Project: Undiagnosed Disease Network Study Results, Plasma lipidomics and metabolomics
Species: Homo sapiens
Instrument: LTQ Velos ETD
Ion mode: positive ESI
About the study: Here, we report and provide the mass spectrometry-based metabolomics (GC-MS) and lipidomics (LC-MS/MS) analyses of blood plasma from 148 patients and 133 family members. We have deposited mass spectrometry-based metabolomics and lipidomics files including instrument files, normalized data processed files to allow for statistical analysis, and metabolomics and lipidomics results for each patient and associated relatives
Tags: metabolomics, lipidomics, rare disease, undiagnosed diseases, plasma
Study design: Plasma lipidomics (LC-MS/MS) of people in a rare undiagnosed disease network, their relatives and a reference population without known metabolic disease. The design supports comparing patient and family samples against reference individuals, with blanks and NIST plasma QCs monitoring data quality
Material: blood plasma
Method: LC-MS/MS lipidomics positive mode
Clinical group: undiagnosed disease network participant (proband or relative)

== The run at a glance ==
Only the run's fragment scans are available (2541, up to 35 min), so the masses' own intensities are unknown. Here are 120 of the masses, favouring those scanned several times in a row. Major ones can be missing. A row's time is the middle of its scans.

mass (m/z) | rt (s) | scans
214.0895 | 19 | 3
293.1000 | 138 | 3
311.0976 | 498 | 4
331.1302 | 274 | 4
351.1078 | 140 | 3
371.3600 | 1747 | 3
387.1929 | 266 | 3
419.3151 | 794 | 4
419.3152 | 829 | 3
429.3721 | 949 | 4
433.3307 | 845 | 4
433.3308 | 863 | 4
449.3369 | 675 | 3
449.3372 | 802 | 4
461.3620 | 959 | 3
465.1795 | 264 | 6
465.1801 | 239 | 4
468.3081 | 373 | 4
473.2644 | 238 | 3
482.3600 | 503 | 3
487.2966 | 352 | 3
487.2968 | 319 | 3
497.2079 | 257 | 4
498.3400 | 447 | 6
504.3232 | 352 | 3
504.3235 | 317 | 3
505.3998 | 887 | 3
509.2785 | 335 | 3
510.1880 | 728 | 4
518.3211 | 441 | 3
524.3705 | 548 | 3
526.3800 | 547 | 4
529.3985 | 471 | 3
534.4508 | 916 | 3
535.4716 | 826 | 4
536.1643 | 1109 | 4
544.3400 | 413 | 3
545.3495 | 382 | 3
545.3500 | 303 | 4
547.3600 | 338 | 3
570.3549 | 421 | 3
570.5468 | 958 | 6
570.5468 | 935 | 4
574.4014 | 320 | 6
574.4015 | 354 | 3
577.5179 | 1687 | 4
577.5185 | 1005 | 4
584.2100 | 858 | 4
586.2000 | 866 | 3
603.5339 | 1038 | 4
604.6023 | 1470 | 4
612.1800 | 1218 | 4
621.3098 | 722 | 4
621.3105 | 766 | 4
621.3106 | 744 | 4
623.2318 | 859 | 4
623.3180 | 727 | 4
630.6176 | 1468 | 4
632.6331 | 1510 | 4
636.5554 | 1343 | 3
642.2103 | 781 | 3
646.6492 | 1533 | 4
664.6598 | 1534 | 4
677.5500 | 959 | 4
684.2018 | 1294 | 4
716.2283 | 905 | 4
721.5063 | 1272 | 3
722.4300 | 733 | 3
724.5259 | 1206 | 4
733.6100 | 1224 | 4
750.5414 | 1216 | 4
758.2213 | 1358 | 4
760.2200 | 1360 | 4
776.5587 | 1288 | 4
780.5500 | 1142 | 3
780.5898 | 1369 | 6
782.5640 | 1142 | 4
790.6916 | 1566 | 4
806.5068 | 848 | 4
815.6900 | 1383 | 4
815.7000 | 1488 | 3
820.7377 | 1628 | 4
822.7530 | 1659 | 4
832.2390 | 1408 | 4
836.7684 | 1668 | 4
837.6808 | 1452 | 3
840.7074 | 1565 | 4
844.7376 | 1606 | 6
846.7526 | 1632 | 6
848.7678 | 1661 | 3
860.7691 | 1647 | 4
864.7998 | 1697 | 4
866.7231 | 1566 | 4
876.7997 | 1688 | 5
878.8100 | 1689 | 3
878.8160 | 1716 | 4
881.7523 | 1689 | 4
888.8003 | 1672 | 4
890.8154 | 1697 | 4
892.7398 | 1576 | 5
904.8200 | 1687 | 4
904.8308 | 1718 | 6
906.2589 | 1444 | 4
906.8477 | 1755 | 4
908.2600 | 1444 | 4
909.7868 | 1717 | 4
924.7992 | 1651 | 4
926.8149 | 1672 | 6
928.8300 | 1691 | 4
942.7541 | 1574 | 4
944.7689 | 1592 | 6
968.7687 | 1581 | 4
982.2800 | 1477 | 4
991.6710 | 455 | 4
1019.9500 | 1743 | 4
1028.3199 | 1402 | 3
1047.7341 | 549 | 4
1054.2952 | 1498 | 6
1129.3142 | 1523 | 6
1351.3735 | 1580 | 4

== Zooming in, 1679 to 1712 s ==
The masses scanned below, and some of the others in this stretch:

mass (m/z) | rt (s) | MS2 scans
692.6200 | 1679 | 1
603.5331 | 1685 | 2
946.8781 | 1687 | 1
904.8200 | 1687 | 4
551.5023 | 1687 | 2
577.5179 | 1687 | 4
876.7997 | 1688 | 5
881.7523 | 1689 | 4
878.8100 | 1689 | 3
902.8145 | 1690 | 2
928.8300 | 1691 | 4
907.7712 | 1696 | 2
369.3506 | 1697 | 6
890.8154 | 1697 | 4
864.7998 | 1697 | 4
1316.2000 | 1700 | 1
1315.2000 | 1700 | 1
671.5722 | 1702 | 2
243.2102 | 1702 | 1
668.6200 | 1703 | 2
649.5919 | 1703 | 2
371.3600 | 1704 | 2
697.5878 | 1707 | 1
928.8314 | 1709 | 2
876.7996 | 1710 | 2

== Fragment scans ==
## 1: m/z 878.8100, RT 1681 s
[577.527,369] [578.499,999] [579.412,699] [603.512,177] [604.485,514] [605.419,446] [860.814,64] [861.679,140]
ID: Ion formula probably C55H106NO6+. What was isolated is the M+2 isotope of that ion.

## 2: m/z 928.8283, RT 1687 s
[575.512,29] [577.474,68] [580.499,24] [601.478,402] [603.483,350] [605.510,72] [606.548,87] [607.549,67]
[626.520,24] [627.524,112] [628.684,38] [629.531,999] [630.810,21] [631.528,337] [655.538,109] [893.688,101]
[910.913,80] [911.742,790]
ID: Ion formula probably C59H110NO6+. This scan alone may not settle the call. Much of the strong signal is not assigned to this ion.

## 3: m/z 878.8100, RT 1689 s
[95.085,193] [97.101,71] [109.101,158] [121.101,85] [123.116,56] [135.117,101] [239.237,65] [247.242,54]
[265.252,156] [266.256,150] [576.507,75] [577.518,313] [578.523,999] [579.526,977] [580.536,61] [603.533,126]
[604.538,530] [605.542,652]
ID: Ion formula probably C55H106NO6+. What was isolated is the M+2 isotope of that ion.

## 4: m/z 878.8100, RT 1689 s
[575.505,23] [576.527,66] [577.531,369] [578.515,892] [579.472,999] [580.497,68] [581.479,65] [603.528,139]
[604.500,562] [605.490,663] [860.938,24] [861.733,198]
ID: Ion formula probably C55H106NO6+. What was isolated is the M+2 isotope of that ion.

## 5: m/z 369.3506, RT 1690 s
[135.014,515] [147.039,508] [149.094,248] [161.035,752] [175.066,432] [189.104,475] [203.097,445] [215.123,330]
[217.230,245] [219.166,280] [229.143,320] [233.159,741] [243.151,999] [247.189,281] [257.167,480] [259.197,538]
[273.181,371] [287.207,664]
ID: The ion is C27H45+. This scan alone may not settle the call. Much of the strong signal is not assigned to this ion.

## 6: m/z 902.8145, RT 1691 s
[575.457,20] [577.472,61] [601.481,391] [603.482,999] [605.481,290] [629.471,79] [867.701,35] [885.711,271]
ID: Ion formula probably C57H108NO6+.

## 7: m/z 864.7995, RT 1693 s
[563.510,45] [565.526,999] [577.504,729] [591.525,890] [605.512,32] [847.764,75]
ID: The ion is C54H106NO6+.

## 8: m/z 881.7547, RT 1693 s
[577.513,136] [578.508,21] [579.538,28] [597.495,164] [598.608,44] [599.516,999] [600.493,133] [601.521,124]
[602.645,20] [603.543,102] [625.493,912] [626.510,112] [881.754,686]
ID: The ion is C55H102NaO6+. This scan alone may not settle the call. Much of the strong signal is not assigned to this ion.

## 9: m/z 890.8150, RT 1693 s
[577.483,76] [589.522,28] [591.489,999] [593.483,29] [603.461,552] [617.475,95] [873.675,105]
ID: Ion formula probably C56H108NO6+. This scan alone may not settle the call.

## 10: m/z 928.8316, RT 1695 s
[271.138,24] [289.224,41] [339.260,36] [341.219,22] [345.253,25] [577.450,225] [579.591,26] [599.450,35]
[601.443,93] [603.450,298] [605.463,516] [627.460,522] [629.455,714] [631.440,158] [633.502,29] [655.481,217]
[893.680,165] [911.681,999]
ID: Ion formula probably C59H110NO6+. Much of the strong signal is not assigned to this ion.

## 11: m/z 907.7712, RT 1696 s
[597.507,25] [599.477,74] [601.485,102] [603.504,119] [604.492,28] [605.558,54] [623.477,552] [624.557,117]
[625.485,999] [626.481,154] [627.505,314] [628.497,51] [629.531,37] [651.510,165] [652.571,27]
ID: The ion is C57H104NaO6+. This scan alone may not settle the call.

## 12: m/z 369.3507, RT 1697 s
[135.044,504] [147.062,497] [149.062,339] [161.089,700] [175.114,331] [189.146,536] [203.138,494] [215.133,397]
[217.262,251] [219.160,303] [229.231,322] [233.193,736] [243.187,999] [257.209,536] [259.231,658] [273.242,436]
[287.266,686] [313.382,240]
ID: The ion is C27H45+. This scan alone may not settle the call. Much of the strong signal is not assigned to this ion.

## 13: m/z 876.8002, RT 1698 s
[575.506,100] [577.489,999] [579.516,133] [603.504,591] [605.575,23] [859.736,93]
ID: Ion formula probably C55H106NO6+. Much of the strong signal is not assigned to this ion.

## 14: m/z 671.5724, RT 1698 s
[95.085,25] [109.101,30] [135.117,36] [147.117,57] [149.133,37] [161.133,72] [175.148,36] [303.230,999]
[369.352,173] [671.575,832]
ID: A weak lead: CE 18:2, C45H76O2, [M+Na]+. (p = 0.58).
Peak assignments:
m/z 147.117 C11H15+
m/z 161.133 C12H17+
m/z 303.230 C18H32NaO2+
m/z 369.352 C27H45+
m/z 671.575 precursor

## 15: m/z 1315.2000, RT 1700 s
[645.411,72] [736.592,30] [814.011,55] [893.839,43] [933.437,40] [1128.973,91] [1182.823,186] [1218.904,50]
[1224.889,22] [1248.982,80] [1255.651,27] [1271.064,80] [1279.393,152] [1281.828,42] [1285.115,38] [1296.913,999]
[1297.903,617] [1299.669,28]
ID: The ion is C90H156NO4+. This ion alone may not settle the call. Much of the strong signal is not assigned to this ion.

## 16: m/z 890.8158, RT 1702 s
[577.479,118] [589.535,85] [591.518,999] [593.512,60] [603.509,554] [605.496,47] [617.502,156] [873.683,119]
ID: The ion is C56H108NO6+.

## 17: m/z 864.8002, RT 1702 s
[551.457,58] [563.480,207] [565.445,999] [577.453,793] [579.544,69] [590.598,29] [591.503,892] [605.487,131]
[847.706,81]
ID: Ion formula probably C54H106NO6+. Much of the strong signal is not assigned to this ion.

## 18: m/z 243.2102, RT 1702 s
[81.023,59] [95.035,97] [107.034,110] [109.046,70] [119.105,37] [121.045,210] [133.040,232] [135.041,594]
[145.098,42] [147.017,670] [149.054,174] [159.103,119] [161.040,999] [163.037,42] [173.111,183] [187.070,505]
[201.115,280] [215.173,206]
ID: The ion is C18H27+. This scan alone may not settle the call. Much of the strong signal is not assigned to this ion.

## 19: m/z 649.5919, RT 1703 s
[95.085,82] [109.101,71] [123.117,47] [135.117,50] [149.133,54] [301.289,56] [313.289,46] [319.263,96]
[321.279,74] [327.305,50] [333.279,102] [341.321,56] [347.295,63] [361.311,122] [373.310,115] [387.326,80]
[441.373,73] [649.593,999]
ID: Appears at about the same time as scan 14, and together they fit one molecule, C45H76O2, as [M+Na]+ there and [M+H]+ here. So this ion is probably C45H77O2+.
Peak assignments:
m/z 95.085 C7H11+
m/z 109.101 C8H13+
m/z 123.117 C9H15+
m/z 135.117 C10H15+
m/z 149.133 C11H17+
m/z 301.289 C22H37+
m/z 313.289 C23H37+
m/z 319.263 C21H35O2+
m/z 321.279 C21H37O2+
m/z 327.305 C24H39+
m/z 333.279 C22H37O2+
m/z 341.321 C25H41+
m/z 347.295 C23H39O2+
m/z 361.311 C24H41O2+
m/z 373.310 C25H41O2+
m/z 387.326 C26H43O2+
m/z 441.373 C30H49O2+
m/z 649.593 precursor

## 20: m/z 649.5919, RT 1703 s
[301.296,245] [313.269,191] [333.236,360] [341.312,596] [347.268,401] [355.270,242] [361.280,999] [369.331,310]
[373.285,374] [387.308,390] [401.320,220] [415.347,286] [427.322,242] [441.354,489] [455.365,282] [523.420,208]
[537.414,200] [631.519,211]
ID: Elutes with scan 14, and the two masses fit one molecule, C45H76O2, as [M+Na]+ there and [M+H]+ here. So this ion is probably C45H77O2+.

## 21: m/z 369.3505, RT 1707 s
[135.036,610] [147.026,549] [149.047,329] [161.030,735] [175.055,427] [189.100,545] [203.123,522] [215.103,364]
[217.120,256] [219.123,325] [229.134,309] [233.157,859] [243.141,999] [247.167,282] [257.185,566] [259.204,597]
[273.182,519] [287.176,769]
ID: Ion formula probably C27H45+. This scan alone may not settle the call. Much of the strong signal is not assigned to this ion.

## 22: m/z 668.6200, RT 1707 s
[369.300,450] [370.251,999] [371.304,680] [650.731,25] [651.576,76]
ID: Ion formula probably C41H82NO5+. This scan alone may not settle the call. (p = 0.62).
Peak assignments:
m/z 369.300 C22H41O4+

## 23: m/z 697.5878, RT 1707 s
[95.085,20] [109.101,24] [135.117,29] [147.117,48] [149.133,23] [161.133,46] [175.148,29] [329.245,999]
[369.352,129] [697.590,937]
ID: Likely formula C47H78O2 ([M+Na]+, ion C47H78NaO2+). (p = 0.95). Class: Steroids and steroid derivatives.
Peak assignments:
m/z 147.117 C11H15+
m/z 161.133 C12H17+
m/z 329.245 C20H34NaO2+
m/z 369.352 C27H45+
m/z 697.590 precursor

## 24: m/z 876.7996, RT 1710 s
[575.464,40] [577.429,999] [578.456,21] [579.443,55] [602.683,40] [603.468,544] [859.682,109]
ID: The ion is C55H106NO6+. This scan alone may not settle the call. Much of the strong signal is not assigned to this ion.

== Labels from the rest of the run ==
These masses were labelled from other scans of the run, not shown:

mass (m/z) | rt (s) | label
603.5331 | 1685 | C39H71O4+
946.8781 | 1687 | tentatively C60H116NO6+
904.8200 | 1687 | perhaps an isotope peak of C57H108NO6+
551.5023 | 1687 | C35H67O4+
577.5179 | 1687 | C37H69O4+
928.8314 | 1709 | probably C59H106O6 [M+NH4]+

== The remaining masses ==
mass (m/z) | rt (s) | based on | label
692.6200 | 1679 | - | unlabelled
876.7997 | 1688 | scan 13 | tentatively C55H106NO6+ (the spectrum may be mixed)
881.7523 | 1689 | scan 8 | probably C55H102NaO6+ (the spectrum may be mixed)
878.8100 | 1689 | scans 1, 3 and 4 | perhaps an isotope peak of C55H106NO6+
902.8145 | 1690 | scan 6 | tentatively C57H108NO6+
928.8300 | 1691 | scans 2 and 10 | tentatively C59H110NO6+ (the spectrum may be mixed)
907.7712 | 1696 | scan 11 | probably C57H104NaO6+
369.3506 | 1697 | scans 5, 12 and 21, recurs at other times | probably C27H45+ (the spectrum may be mixed) (perhaps background, or a peak's tail)
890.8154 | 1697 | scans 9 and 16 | tentatively C56H108NO6+
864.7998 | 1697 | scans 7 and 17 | probably C54H106NO6+
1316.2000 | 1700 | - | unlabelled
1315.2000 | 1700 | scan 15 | probably C90H156NO4+ (the spectrum may be mixed)
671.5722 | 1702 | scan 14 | tentatively CE 18:2, C45H76O2 [M+Na]+
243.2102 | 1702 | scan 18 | probably C18H27+ (the spectrum may be mixed)
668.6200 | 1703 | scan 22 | tentatively C41H82NO5+
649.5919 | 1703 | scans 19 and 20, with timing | probably [M+H]+ of the molecule that gives 671.5722 (tentatively CE 18:2)
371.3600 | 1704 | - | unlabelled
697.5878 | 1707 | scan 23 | probably C47H78O2 [M+Na]+
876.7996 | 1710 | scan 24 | probably C55H106NO6+ (the spectrum may be mixed)

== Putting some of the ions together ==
- At 1702 s, 2 masses probably come from one molecule, tentatively CE 18:2 (C45H76O2): 671.5722 [M+Na]+ and 649.5919 [M+H]+.